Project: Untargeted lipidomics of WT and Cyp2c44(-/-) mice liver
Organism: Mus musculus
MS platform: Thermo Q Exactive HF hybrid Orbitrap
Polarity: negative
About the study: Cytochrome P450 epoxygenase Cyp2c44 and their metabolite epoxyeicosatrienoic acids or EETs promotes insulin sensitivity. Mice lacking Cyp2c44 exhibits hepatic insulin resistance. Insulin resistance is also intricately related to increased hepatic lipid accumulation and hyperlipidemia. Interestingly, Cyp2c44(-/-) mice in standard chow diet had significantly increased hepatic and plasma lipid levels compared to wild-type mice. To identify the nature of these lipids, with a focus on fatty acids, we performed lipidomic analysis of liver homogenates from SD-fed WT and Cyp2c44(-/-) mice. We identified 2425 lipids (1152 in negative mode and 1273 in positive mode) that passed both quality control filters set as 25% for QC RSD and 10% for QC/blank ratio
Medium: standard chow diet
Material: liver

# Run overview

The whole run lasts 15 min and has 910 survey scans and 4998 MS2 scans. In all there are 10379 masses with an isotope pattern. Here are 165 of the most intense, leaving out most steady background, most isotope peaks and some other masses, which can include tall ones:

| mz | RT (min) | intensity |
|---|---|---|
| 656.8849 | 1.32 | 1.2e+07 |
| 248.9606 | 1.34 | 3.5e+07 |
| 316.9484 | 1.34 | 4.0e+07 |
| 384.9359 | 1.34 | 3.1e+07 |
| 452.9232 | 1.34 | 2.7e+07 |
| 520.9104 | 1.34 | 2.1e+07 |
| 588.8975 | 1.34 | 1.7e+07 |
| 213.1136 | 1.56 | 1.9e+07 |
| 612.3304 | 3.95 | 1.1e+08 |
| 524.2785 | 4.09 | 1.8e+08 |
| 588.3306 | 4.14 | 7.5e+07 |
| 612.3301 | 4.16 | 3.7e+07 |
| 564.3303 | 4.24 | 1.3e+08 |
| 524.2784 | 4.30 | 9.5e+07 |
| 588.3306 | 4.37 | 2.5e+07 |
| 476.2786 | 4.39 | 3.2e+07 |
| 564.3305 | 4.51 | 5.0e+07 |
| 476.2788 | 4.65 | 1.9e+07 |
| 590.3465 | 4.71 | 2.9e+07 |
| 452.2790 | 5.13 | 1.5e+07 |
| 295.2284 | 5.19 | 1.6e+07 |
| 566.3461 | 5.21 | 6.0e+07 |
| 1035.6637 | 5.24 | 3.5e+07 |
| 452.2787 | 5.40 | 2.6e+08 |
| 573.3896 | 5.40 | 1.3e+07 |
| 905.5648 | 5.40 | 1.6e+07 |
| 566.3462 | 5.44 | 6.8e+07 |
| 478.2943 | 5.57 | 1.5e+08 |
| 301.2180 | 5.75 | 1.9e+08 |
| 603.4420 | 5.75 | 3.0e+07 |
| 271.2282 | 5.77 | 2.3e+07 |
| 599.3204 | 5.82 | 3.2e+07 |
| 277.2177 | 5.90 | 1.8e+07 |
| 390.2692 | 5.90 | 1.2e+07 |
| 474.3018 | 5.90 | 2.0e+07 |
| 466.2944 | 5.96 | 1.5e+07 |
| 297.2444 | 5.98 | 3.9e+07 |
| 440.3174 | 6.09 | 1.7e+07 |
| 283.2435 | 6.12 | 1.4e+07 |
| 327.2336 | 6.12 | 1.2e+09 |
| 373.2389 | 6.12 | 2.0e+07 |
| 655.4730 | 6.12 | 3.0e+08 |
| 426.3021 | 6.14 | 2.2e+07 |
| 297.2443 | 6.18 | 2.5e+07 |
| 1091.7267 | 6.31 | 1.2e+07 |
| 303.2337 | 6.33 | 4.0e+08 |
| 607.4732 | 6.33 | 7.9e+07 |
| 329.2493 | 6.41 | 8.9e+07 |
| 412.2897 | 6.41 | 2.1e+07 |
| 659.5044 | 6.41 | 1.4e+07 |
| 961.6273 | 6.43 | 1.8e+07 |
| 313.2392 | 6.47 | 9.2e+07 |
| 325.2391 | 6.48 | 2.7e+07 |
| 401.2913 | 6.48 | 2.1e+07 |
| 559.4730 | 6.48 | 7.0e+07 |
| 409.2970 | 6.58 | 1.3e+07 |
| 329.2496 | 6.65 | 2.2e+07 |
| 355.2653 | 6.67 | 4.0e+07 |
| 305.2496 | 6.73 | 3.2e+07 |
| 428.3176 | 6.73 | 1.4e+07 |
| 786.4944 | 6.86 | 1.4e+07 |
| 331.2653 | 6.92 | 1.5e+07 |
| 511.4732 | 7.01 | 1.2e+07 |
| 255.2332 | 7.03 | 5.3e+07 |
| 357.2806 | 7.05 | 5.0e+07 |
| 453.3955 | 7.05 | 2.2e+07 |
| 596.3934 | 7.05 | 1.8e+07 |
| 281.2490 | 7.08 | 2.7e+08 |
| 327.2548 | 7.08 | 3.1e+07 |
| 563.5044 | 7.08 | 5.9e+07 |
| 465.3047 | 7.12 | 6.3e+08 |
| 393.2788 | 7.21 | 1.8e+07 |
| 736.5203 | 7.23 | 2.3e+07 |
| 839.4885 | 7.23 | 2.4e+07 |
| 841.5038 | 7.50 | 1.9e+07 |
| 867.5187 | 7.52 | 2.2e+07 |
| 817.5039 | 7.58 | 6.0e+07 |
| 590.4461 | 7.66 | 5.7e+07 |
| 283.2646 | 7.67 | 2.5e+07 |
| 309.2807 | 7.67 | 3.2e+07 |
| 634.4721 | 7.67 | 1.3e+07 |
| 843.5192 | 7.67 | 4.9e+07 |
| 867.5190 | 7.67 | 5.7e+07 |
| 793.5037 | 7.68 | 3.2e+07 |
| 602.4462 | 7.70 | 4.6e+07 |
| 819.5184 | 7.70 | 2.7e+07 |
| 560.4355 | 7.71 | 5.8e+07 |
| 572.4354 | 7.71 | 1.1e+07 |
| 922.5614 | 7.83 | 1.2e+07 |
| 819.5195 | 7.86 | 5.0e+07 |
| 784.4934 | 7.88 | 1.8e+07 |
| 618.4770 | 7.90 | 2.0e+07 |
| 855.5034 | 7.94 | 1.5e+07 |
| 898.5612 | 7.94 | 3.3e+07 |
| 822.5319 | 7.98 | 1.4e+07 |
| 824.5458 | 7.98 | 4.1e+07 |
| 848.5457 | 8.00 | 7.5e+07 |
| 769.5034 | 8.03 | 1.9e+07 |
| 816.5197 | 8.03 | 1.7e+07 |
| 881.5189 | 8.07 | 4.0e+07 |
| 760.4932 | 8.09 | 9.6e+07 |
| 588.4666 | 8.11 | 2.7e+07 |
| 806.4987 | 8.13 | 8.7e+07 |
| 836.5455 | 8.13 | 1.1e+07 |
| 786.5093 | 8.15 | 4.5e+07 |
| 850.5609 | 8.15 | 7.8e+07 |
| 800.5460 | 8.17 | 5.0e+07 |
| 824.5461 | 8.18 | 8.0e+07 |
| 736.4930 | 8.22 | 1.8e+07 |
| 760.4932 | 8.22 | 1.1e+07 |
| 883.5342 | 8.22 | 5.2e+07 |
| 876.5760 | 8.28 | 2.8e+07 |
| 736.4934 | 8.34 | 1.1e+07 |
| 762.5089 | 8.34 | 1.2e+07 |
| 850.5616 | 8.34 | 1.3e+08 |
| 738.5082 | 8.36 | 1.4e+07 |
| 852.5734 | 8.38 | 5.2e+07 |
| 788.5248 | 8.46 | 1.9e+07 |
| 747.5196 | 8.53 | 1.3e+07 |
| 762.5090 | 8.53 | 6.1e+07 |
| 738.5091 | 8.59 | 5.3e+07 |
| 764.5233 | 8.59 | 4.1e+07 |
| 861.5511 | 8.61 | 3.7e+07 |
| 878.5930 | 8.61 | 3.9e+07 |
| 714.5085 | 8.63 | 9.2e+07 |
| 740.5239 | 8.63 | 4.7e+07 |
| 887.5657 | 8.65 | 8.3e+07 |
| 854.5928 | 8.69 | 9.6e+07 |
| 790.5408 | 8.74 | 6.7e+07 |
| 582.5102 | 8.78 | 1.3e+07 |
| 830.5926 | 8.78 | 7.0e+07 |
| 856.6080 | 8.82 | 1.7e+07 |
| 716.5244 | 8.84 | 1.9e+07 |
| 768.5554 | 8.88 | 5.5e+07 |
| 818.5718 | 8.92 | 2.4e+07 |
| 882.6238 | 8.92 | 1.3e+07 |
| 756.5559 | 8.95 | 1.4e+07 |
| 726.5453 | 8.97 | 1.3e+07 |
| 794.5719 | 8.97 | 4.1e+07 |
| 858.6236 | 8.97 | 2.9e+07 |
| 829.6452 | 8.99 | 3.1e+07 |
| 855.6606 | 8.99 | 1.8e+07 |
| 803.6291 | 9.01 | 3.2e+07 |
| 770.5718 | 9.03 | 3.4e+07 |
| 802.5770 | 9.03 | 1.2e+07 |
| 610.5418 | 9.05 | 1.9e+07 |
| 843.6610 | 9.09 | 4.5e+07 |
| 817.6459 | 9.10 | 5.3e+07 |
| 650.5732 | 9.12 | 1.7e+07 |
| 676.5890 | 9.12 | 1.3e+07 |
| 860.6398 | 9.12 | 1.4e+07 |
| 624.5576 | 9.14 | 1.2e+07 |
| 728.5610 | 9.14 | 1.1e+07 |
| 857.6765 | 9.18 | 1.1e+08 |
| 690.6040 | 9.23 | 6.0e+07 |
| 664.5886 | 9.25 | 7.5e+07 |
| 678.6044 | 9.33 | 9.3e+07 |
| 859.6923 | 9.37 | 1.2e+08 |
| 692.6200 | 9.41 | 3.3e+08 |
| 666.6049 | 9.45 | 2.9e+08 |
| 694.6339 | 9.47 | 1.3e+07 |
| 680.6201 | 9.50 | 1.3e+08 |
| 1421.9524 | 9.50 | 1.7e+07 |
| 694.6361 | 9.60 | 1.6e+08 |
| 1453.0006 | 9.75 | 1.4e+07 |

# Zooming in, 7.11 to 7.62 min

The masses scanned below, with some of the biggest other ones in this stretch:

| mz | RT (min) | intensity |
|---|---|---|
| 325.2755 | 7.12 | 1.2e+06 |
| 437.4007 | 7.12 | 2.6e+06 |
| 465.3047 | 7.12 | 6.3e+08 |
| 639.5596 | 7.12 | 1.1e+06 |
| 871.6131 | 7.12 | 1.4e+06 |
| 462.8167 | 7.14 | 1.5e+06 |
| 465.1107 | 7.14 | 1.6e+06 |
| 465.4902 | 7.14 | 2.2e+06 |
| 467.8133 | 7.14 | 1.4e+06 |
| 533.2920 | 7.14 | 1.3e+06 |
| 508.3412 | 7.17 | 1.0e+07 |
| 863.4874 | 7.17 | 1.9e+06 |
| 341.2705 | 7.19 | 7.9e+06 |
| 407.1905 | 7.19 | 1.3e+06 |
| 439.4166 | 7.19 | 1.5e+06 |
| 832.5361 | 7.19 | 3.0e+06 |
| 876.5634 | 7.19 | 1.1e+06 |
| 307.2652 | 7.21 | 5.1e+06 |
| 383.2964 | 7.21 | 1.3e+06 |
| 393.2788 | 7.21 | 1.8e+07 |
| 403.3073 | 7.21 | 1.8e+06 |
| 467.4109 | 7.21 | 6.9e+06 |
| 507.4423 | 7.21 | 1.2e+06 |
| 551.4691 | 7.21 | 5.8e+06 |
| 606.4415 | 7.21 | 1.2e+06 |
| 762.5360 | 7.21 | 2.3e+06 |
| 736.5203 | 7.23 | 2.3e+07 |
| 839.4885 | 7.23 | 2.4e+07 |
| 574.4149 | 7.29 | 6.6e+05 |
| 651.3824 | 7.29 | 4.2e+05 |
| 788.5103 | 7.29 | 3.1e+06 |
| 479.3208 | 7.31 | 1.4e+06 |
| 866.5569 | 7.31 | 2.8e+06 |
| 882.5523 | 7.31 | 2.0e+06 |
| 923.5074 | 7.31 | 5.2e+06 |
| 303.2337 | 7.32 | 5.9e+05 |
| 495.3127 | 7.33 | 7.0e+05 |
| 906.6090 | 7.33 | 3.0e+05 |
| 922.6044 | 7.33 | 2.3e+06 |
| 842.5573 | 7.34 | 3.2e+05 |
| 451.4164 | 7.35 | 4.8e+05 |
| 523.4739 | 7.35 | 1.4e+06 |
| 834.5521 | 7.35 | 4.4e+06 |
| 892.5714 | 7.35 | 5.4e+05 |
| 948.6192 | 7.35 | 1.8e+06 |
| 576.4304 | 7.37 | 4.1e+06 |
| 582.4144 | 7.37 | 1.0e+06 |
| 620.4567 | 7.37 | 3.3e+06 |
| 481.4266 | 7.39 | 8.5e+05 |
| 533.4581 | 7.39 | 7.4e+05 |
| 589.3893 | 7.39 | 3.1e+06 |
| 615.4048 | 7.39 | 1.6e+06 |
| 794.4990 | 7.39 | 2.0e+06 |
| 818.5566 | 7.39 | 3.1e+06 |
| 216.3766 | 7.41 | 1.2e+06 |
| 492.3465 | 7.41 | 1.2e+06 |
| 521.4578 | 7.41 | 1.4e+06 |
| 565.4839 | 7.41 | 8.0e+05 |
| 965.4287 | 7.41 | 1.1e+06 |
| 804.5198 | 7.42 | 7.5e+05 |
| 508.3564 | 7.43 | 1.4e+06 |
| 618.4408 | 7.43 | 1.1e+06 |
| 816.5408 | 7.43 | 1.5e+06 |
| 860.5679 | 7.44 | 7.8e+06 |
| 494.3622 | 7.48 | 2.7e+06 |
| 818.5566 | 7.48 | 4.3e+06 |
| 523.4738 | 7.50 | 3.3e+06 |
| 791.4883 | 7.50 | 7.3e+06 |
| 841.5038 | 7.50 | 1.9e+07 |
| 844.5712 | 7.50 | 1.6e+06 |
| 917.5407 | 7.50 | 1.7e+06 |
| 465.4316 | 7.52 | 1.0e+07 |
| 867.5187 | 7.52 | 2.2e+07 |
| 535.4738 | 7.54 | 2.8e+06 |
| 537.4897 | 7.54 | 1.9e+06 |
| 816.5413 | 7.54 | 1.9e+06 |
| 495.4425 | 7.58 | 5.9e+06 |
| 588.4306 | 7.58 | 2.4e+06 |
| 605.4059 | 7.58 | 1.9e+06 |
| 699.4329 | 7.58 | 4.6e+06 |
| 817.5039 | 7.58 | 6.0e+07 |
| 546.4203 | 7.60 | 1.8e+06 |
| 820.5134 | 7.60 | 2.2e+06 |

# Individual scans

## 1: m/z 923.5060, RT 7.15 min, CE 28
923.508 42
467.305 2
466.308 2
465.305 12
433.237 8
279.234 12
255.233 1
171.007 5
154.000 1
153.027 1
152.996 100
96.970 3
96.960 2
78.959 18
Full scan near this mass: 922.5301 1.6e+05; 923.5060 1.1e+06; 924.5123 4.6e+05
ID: [M-H]- of C45H82O15P2: DLCL 36:4, CCCCCC=CC=CCCCCCCCCC(=O)OCC(O)COP(=O)(O)OCC(O)COP(=O)(O)OCC(O)COC(=O)CCCCCCCCC=CC=CCCCCC, or an isomer much like it. (p = 0.97). Likely class: Glycerophospholipids.
Candidates for C45H82O15P2 [M-H]-, with the chance of each: DLCL 36:4, CCCCCC=CC=CCCCCCCCCC(=O)OCC(O)COP(=O)(O)OCC(O)COP(=O)(O)OCC(O)COC(=O)CCCCCCCCC=CC=CCCCCC 41%; none of these 59%
Peak formulas, by exact mass: 78.959 O3P-; 152.996 C3H6O5P-; 171.007 C3H8O6P-; 279.234 C18H31O2-; 433.237 C21H38O7P-; 923.508 C45H81O15P2- precursor

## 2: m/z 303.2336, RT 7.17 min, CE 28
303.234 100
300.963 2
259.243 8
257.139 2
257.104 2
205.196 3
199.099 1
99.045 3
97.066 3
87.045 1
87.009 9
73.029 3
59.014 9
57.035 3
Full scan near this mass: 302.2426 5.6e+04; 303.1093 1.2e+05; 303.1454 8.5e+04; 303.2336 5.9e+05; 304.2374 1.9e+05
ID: Ion formula C20H31O2-; adduct and structure open. May be an in-source fragment. (p = 0.96).
Peak formulas, by exact mass: 57.035 C3H5O-; 59.014 C2H3O2-; 73.029 C3H5O2-; 87.045 C4H7O2-; 97.066 C6H9O-; 99.045 C5H7O2-; 205.196 C15H25- (loss of C5H6O2); 259.243 C19H31- (loss of CO2); 303.234 C20H31O2- precursor

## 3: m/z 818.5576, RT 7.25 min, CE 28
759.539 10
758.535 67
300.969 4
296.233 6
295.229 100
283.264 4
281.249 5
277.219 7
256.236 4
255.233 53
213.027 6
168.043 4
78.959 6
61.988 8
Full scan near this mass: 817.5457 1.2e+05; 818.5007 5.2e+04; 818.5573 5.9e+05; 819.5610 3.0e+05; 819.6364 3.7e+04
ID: Tentatively the lipid PC 34:2;O (C42H80NO9P, [M+HCOO]-). (p = 0.68).
Peak formulas, by exact mass: 78.959 O3P-; 168.043 C4H11NO4P-; 255.233 C16H31O2-; 277.219 C18H29O2-; 281.249 C18H33O2-; 283.264 C18H35O2-; 295.229 C18H31O3-; 758.535 C41H77NO9P- (loss of C2H4O2)

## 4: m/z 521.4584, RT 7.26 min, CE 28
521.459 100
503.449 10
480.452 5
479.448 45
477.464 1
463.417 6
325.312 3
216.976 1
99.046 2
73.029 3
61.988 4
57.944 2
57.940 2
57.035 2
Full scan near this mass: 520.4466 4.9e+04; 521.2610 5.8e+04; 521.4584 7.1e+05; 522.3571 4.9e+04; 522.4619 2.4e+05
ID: C33H61O4-; most likely C33H62O4 as [M-H]-. No structure assigned. (p = 0.94).
Candidates for C33H62O4 [M-H]-, with the chance of each: CC(=O)CC(=O)CCCCCCCCCCCCCCCCCCCCCCCCCCCCC(=O)O (in silico) 15%; none of these 85%
Peak formulas, by exact mass: 57.035 C3H5O-; 73.029 C3H5O2-; 325.312 C21H41O2-; 463.417 C30H55O3- (loss of C3H6O); 479.448 C31H59O3- (loss of C2H2O); 503.449 C33H59O3- (loss of H2O); 521.459 C33H61O4- precursor

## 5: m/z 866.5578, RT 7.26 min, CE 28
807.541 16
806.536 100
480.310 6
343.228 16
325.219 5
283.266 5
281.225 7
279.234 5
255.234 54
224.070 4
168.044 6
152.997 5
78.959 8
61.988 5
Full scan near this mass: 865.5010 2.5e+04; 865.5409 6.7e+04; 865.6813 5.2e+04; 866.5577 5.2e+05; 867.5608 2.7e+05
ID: Lipid PC 38:6;O (C46H80NO9P, [M+HCOO]-); chains and positions are not fixed. (p = 0.91).
Peak formulas, by exact mass: 78.959 O3P-; 152.997 C3H6O5P-; 168.044 C4H11NO4P-; 224.070 C7H15NO5P-; 255.234 C16H31O2-; 279.234 C18H31O2-; 281.225 C14H34O3P-; 283.266 C18H35O2-; 325.219 C22H29O2-; 343.228 C22H31O3-; 480.310 C23H47NO7P-; 806.536 C45H77NO9P- (loss of C2H4O2)

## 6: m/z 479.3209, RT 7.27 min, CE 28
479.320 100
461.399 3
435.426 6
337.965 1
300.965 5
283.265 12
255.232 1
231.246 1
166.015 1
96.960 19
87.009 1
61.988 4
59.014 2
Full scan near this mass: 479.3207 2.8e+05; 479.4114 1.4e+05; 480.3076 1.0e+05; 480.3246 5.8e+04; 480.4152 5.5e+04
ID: Ion formula C28H47O4S-; adduct and structure open. (p = 0.98).
Peak formulas, by exact mass: 59.014 C2H3O2-; 87.009 C3H3O3-; 96.960 HO4S-; 255.232 C16H31O2-; 283.265 C18H35O2-; 479.320 C28H47O4S- precursor

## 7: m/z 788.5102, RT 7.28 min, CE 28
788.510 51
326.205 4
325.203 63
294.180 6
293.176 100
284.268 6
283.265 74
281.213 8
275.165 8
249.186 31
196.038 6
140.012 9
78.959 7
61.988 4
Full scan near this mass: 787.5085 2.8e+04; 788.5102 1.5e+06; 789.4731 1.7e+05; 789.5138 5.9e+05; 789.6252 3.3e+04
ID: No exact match. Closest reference: PE 34:3;O3 ([M-H]- 760.4770), shifted by +28.0313 (+C2H4). Formula C41H76NO11P, [M-H]-. Likely change: C2H4 more (chain two carbons longer, or two methyls). The link is tentative.
Peak formulas, by exact mass: 196.038 C5H11NO5P-; 249.186 C16H25O2-; 275.165 C17H23O3-; 283.265 C18H35O2-; 293.176 C17H25O4-; 325.203 C18H29O5-; 788.510 C41H75NO11P- precursor

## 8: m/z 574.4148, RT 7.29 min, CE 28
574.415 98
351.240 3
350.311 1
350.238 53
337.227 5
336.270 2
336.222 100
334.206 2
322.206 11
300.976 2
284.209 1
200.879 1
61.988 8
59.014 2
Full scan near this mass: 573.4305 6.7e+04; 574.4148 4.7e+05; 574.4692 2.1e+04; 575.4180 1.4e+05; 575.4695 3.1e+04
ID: Best ion formula, uncertain: C31H60NO6S-. (p = 0.58).
Candidates for C31H61NO6S [M-H]-, with the chance of each: CCCCCC=CCCCCCCC(O)C(=O)NC(CS(=O)(=O)O)C(O)CCCCCCCCCCCCC 12%; CCCCC=CCCCCCCC(O)C(=O)NC(CS(=O)(=O)O)C(O)CCCCCCCCCCCCCC 3%; none of these 85%
Peak formulas, by exact mass: 322.206 C15H32NO4S-; 336.222 C16H34NO4S-; 350.238 C17H36NO4S-; 574.415 C31H60NO6S- precursor

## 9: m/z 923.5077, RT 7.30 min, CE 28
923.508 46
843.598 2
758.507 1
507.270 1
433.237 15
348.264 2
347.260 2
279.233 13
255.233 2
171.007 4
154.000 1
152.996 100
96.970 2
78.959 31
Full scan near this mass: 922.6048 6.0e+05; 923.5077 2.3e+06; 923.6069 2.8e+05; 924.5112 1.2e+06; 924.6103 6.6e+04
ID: [M-H]- of C45H82O15P2. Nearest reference: *OCC(O)COP(=O)(O)OCC(O)COP(=O)(O)OCC(O)CO* with * = 2 chains, 36:4 in total; the fit is partial.
Peak formulas, by exact mass: 78.959 O3P-; 152.996 C3H6O5P-; 171.007 C3H8O6P-; 279.233 C18H31O2-; 433.237 C21H38O7P-; 507.270 C38H35O-; 923.508 C45H81O15P2- precursor

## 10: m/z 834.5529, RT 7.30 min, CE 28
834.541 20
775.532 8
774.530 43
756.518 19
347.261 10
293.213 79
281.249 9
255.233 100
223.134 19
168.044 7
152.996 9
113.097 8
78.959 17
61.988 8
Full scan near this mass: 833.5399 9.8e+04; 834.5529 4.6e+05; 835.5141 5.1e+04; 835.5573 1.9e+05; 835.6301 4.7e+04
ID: Level 3: C42H80NO10P | [M+HCOO]- | PC 34:2;O2 or isomer.
Peak formulas, by exact mass: 168.044 C4H11NO4P-; 223.134 C13H19O3-; 255.233 C16H31O2-; 281.249 C18H33O2-; 293.213 C18H29O3-

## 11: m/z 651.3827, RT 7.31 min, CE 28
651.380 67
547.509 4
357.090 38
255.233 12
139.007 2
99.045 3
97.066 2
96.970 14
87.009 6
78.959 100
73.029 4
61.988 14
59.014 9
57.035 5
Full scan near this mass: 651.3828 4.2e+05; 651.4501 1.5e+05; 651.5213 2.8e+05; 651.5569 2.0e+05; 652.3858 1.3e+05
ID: Best ion formula, uncertain: C32H60ClN2O7S-. This ion alone may not settle the call. (p = 0.80) The spectrum may be mixed.
Peak formulas, by exact mass: 57.035 C3H5O-; 59.014 C2H3O2-; 78.959 CClO2-; 87.009 C3H3O3-; 96.970 CH2ClO3-; 255.233 C16H31O2-; 651.380 C32H60ClN2O7S- precursor

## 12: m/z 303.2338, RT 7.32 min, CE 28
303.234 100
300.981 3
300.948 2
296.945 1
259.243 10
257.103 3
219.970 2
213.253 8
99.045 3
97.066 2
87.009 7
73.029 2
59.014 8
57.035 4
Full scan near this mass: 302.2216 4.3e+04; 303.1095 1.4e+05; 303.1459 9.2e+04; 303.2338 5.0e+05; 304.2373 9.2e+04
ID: Best ion formula, uncertain: C20H31O2-. May be an in-source fragment. (p = 0.89).
Peak formulas, by exact mass: 57.035 C3H5O-; 59.014 C2H3O2-; 73.029 C3H5O2-; 97.066 C6H9O-; 99.045 C5H7O2-; 259.243 C19H31- (loss of CO2); 303.234 C20H31O2- precursor

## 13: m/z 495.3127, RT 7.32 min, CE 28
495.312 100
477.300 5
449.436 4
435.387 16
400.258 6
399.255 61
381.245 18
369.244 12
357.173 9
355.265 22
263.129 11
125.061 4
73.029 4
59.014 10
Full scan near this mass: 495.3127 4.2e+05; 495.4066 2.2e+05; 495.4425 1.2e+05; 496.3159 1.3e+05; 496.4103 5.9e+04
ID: C31H43O5-; most likely C31H44O5 as [M-H]-. No structure assigned. (p = 0.78).
Peak formulas, by exact mass: 59.014 C2H3O2-; 73.029 C3H5O2-; 125.061 C7H9O2-; 263.129 C15H19O4-; 355.265 C24H35O2-; 369.244 C24H33O3-; 381.245 C25H33O3-; 399.255 C25H35O4- (loss of C6H8O); 477.300 C31H41O4- (loss of H2O); 495.312 C31H43O5- precursor

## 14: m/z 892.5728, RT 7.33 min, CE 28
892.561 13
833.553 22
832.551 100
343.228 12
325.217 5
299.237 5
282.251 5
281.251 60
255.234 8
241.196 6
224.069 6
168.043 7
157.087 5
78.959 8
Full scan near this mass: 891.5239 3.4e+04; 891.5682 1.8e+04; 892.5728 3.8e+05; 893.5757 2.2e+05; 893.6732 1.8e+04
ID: Ion formula C49H83NO11P-; adduct and structure open. (p = 0.97). Likely class: Glycerophospholipids.
Peak formulas, by exact mass: 78.959 O3P-; 157.087 C8H13O3-; 168.043 C4H11NO4P-; 241.196 C18H25-; 255.234 C16H31O2-; 299.237 C21H31O-; 325.217 C22H29O2-; 343.228 C22H31O3-; 832.551 C47H79NO9P- (loss of C2H4O2)

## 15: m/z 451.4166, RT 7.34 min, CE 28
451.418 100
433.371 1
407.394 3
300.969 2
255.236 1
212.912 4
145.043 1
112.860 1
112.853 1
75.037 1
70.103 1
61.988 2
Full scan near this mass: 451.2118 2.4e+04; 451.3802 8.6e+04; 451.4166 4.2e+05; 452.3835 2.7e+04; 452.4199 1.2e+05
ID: Best ion formula, uncertain: C29H55O3-. A better scan would help confirm this.

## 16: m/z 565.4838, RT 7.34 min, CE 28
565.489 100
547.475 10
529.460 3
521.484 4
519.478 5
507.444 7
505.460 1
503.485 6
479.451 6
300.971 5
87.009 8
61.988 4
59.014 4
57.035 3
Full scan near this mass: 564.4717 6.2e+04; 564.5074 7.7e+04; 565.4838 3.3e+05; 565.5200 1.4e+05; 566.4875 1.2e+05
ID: Candidate ion formulas, none certain: C35H65O5-, score 0.95. If C35H65O5-: fragment formulas: 547.475 C35H63O4-, 519.478 C34H63O3-, 507.444 C32H59O4-, 503.485 C34H63O2-, 87.009 C3H3O3-, 59.014 C2H3O2-, 57.035 C3H5O-. Neutral losses: H2O to 547.475, CH2O2 to 519.478.

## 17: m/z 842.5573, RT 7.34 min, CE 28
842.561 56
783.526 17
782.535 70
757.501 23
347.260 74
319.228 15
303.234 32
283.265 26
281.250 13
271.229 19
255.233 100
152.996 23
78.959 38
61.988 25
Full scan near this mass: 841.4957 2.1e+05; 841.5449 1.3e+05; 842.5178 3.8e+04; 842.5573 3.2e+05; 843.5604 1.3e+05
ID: Best ion formula, uncertain: C45H81NO11P-. (p = 0.83). Likely class: Glycerophospholipids.
Peak formulas, by exact mass: 78.959 O3P-; 152.996 C3H6O5P-; 255.233 C16H31O2-; 271.229 C16H31O3-; 281.250 C18H33O2-; 283.265 C18H35O2-; 303.234 C20H31O2-; 319.228 C20H31O3-; 347.260 C22H35O3-; 757.501 C41H74O10P- (loss of C4H7NO); 782.535 C43H77NO9P- (loss of C2H4O2); 842.561 C45H81NO11P- precursor

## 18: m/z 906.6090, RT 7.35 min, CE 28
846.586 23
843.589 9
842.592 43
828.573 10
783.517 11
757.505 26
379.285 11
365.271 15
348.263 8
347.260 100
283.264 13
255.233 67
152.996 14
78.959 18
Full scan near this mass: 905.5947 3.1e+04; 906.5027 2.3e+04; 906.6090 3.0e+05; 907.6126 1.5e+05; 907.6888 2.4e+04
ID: Neutral losses: C2H4O2 to 846.586, CH2O2 + H2O to 842.592.

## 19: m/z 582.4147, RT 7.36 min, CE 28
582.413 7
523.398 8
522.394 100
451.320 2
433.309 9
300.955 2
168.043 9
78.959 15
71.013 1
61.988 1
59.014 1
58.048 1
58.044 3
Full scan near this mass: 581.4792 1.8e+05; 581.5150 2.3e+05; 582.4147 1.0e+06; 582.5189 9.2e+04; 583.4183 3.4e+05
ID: Ion formula C29H61NO8P-; adduct and structure open. (p = 0.99).
Peak formulas, by exact mass: 78.959 O3P-; 168.043 C4H11NO4P-; 433.309 C23H46O5P-; 522.394 C27H57NO6P- (loss of C2H4O2); 582.413 C29H61NO8P- precursor

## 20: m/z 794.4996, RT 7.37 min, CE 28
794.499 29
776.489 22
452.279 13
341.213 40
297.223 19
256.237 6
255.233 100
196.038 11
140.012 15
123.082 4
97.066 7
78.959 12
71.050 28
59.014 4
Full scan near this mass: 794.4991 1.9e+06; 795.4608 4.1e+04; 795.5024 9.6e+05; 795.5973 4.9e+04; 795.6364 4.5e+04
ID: C43H73NO10P-; most likely C43H74NO10P as [M-H]-. No structure assigned. (p = 0.99).
Peak formulas, by exact mass: 71.050 C4H7O-; 78.959 O3P-; 97.066 C6H9O-; 140.012 C2H7NO4P-; 196.038 C5H11NO5P-; 255.233 C16H31O2-; 297.223 C21H29O-; 341.213 C22H29O3-; 452.279 C21H43NO7P-; 776.489 C43H71NO9P- (loss of H2O); 794.499 C43H73NO10P- precursor

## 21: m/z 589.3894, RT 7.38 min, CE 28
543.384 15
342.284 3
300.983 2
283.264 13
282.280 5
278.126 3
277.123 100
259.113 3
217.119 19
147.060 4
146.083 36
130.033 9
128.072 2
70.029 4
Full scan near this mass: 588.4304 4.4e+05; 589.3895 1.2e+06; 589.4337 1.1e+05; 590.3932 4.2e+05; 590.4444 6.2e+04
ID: Ion formula C30H57N2O7S-; adduct and structure open. (p = 0.98).
Peak formulas, by exact mass: 130.033 C5H8NOS-; 146.083 C6H12NO3-; 217.119 C9H17N2O4-; 282.280 C18H36NO-; 283.264 C18H35O2-; 543.384 C29H55N2O5S- (loss of CH2O2)

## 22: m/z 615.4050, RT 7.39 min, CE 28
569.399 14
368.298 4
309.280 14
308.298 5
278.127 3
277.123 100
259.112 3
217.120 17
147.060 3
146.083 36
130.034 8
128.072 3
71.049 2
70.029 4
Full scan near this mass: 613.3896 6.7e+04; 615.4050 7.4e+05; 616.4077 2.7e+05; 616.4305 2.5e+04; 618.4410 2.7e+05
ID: Best ion formula, uncertain: C32H59N2O7S-. (p = 0.84).
Peak formulas, by exact mass: 70.029 C3H4NO-; 130.034 C5H8NOS-; 146.083 C6H12NO3-; 217.120 C9H17N2O4-; 309.280 C20H37O2-; 569.399 C31H57N2O5S- (loss of CH2O2)

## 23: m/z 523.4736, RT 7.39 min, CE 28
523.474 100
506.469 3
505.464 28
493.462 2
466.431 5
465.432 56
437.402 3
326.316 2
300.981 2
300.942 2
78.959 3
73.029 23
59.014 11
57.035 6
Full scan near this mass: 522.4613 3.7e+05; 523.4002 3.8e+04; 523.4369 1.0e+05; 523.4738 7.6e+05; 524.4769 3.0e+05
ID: Ion formula C33H63O4-; adduct and structure open. (p = 0.94).
Peak formulas, by exact mass: 57.035 C3H5O-; 59.014 C2H3O2-; 73.029 C3H5O2-; 437.402 C28H53O3- (loss of C5H10O); 465.432 C30H57O3- (loss of C3H6O); 493.462 C32H61O3- (loss of CH2O); 505.464 C33H61O3- (loss of H2O); 523.474 C33H63O4- precursor

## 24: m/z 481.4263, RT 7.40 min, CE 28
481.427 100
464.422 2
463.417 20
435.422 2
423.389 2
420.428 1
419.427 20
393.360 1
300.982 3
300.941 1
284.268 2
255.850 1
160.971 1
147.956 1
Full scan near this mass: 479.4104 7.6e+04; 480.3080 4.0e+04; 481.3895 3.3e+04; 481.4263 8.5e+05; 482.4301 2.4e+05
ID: Candidate ion formulas, none certain: C30H57O4-, score 0.92. If C30H57O4-: fragments: 463.417 C30H55O3-, 435.422 C29H55O2-, 419.427 C29H55O-. Neutral losses: H2O to 463.417.

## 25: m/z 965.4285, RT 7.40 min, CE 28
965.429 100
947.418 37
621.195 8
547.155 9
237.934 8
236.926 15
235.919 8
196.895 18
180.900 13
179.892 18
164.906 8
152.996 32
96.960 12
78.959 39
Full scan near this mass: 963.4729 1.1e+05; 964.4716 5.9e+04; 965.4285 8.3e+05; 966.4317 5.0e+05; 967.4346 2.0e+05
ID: Neutral losses: H2O to 947.418.

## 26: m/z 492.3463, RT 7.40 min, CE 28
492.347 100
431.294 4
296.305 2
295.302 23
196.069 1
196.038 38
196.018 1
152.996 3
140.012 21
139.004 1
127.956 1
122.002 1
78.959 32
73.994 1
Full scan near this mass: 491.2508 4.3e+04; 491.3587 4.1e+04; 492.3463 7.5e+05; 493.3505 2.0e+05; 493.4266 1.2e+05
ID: Ion formula C25H51NO6P-; adduct and structure open. (p = 1.00). Likely class: Glycerophospholipids.
Peak formulas, by exact mass: 78.959 O3P-; 140.012 C2H7NO4P-; 152.996 C3H6O5P-; 196.038 C5H11NO5P-; 295.302 C20H39O-; 431.294 C23H44O5P- (loss of C2H7NO); 492.347 C25H51NO6P- precursor

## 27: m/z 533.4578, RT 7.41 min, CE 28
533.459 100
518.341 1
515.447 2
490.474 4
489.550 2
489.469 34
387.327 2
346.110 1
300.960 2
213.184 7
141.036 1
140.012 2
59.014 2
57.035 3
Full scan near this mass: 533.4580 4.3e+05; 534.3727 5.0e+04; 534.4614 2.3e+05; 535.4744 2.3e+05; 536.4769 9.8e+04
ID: Best ion formula, uncertain: C34H61O4-. This ion alone may not settle the call. (p = 0.55).
Peak formulas, by exact mass: 57.035 C3H5O-; 59.014 C2H3O2-; 387.327 C26H43O2-; 489.469 C33H61O2- (loss of CO2); 515.447 C34H59O3- (loss of H2O); 533.459 C34H61O4- precursor

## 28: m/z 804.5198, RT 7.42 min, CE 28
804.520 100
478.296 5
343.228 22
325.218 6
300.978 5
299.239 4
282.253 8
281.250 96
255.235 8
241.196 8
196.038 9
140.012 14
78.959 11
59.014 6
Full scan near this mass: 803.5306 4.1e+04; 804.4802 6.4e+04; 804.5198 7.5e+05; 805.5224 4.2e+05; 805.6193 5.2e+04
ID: Ion formula C45H75NO9P-; adduct and structure open.

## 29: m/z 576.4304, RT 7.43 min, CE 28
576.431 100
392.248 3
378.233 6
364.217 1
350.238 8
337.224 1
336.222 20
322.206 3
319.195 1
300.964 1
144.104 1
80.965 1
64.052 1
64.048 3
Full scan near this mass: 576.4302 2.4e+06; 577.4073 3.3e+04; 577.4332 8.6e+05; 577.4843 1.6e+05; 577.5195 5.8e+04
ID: Best ion formula, uncertain: C31H62NO6S-. (p = 0.51).
Peak formulas, by exact mass: 144.104 C7H14NO2-; 319.195 C16H31O4S-; 322.206 C15H32NO4S-; 336.222 C16H34NO4S-; 350.238 C17H36NO4S-; 378.233 C18H36NO5S-; 392.248 C19H38NO5S-; 576.431 C31H62NO6S- precursor

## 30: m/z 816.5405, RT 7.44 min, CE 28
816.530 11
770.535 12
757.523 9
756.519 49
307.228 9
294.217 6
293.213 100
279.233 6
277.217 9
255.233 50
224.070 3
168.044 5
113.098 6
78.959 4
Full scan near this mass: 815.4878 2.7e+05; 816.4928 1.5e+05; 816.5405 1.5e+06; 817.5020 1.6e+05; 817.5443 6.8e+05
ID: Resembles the [M+HCOO]- spectrum of PC 32:3 (m/z 772.5134); the precursor differs by +C2H4O. Ion C43H79NO11P-, neutral C42H78NO9P. Treat the relationship as a lead only.
Peak formulas, by exact mass: 168.044 C4H11NO4P-; 224.070 C7H15NO5P-; 255.233 C16H31O2-; 293.213 C18H29O3-; 756.519 C41H75NO9P- (loss of C2H4O2)

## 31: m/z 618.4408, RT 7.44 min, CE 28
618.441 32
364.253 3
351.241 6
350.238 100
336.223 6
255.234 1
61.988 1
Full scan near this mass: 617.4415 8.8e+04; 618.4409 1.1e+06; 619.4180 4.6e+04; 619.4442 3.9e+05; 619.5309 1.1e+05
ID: Best ion formula, uncertain: C33H64NO7S-. (p = 0.83).
Peak formulas, by exact mass: 336.223 C16H34NO4S-; 350.238 C17H36NO4S-; 618.441 C33H64NO7S- precursor

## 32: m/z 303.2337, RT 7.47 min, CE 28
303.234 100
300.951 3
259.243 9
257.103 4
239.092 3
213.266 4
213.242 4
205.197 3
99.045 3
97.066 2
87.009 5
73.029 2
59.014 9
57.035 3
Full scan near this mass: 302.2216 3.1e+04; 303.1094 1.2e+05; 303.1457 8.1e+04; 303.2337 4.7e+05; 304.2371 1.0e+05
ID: C20H31O2-; most likely C20H32O2 as [M-H]-. No structure assigned. (p = 0.85).
Peak formulas, by exact mass: 57.035 C3H5O-; 59.014 C2H3O2-; 73.029 C3H5O2-; 97.066 C6H9O-; 99.045 C5H7O2-; 205.197 C15H25- (loss of C5H6O2); 259.243 C19H31- (loss of CO2); 303.234 C20H31O2- precursor

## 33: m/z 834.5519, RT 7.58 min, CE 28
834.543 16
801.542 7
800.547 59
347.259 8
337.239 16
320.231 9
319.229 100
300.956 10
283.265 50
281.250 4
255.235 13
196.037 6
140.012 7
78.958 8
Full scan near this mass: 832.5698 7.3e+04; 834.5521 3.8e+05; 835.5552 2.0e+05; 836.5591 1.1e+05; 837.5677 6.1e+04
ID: Probably PC 34:2;O2, C42H80NO10P, as [M+HCOO]-. A better scan would help confirm this. (p = 0.80).
Peak formulas, by exact mass: 78.958 O3P-; 140.012 C2H7NO4P-; 281.250 C18H33O2-; 283.265 C18H35O2-; 319.229 C20H31O3-; 337.239 C20H33O4-; 347.259 C22H35O3-; 834.543 C43H81NO12P- precursor

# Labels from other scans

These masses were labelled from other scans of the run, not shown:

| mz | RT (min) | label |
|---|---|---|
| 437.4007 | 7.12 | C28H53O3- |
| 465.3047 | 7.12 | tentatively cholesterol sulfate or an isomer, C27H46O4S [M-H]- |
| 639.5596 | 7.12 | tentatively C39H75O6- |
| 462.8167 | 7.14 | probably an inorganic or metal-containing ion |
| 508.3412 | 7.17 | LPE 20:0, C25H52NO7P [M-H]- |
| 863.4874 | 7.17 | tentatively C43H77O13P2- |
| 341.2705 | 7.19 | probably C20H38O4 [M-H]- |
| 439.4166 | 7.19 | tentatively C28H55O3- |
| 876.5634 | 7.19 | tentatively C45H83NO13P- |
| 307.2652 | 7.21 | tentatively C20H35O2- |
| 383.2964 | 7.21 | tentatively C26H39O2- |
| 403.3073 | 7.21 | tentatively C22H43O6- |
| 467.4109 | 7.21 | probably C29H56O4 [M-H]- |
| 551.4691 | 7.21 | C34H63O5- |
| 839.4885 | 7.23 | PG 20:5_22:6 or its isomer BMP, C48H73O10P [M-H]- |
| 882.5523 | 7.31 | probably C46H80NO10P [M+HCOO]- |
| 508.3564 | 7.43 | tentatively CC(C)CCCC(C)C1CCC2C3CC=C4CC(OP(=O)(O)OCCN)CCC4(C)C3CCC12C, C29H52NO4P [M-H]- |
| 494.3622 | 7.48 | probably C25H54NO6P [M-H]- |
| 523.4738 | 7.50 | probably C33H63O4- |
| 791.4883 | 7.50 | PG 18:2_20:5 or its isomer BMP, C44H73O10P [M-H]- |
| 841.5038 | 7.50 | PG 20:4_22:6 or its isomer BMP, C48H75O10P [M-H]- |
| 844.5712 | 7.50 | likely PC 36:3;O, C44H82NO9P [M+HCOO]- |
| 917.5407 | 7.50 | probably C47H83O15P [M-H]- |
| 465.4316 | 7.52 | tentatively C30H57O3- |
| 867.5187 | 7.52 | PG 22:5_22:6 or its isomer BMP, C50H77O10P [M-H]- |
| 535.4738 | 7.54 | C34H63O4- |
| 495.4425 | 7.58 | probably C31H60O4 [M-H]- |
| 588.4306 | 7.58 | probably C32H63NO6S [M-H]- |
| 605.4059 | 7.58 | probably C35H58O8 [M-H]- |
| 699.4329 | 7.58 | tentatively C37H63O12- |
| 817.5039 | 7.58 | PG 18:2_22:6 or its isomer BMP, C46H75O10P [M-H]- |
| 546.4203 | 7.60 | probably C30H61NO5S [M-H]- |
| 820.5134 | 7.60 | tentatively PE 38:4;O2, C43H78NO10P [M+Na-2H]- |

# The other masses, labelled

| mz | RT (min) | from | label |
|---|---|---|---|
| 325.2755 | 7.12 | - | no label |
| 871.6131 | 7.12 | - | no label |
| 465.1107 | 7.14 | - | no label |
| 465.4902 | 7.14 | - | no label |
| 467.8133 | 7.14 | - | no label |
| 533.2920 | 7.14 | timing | probably [M-H+HCOONa]- of the molecule that gives 465.3047 (tentatively cholesterol sulfate or an isomer) |
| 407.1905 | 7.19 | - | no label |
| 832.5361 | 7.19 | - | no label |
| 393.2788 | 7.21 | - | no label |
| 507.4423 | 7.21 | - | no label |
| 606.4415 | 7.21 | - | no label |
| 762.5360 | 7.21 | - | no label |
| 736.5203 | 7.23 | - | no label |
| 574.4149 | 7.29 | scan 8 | tentatively C31H60NO6S- |
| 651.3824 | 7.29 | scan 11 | tentatively C32H60ClN2O7S- (the spectrum may be mixed) |
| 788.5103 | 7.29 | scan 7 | probably C41H76NO11P [M-H]- |
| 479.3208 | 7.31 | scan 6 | C28H47O4S- |
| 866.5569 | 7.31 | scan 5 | PC 38:6;O, C46H80NO9P [M+HCOO]- |
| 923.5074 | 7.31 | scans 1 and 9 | DLCL 36:4 or an isomer, C45H82O15P2 [M-H]- |
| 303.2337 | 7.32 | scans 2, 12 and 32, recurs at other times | probably C20H32O2 [M-H]- (perhaps background, or a peak's tail) |
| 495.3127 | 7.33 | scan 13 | probably C31H44O5 [M-H]- |
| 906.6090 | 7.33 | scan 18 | no label |
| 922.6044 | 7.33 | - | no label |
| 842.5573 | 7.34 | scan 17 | tentatively C45H81NO11P- |
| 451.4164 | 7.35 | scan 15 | tentatively C29H55O3- |
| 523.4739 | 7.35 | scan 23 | C33H63O4- |
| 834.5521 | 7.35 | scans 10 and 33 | likely PC 34:2;O2, C42H80NO10P [M+HCOO]- |
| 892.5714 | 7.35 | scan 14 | C49H83NO11P- |
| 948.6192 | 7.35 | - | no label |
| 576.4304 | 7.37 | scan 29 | tentatively C31H62NO6S- |
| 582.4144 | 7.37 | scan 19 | C29H61NO8P- |
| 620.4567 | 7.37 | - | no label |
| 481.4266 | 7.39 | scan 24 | no label |
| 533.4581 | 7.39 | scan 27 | tentatively C34H61O4- |
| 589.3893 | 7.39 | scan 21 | C30H57N2O7S- |
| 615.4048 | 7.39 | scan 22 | tentatively C32H59N2O7S- |
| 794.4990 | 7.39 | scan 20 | probably C43H74NO10P [M-H]- |
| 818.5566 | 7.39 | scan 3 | tentatively PC 34:2;O, C42H80NO9P [M+HCOO]- |
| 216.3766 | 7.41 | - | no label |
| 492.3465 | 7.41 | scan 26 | C25H51NO6P- |
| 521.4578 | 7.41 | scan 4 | probably C33H62O4 [M-H]- |
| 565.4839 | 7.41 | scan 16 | no label |
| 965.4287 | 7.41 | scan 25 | no label |
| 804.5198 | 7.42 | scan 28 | probably C45H75NO9P- |
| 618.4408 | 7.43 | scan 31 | tentatively C33H64NO7S- |
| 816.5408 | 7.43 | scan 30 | probably C42H78NO9P [M+HCOO]- |
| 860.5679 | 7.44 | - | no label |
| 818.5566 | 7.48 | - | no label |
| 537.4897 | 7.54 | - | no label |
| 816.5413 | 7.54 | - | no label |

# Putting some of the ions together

- At 7.12 min, 2 masses probably come from one molecule, tentatively cholesterol sulfate or an isomer (C27H46O4S): 465.3047 [M-H]- and 533.2920 [M-H+HCOONa]-.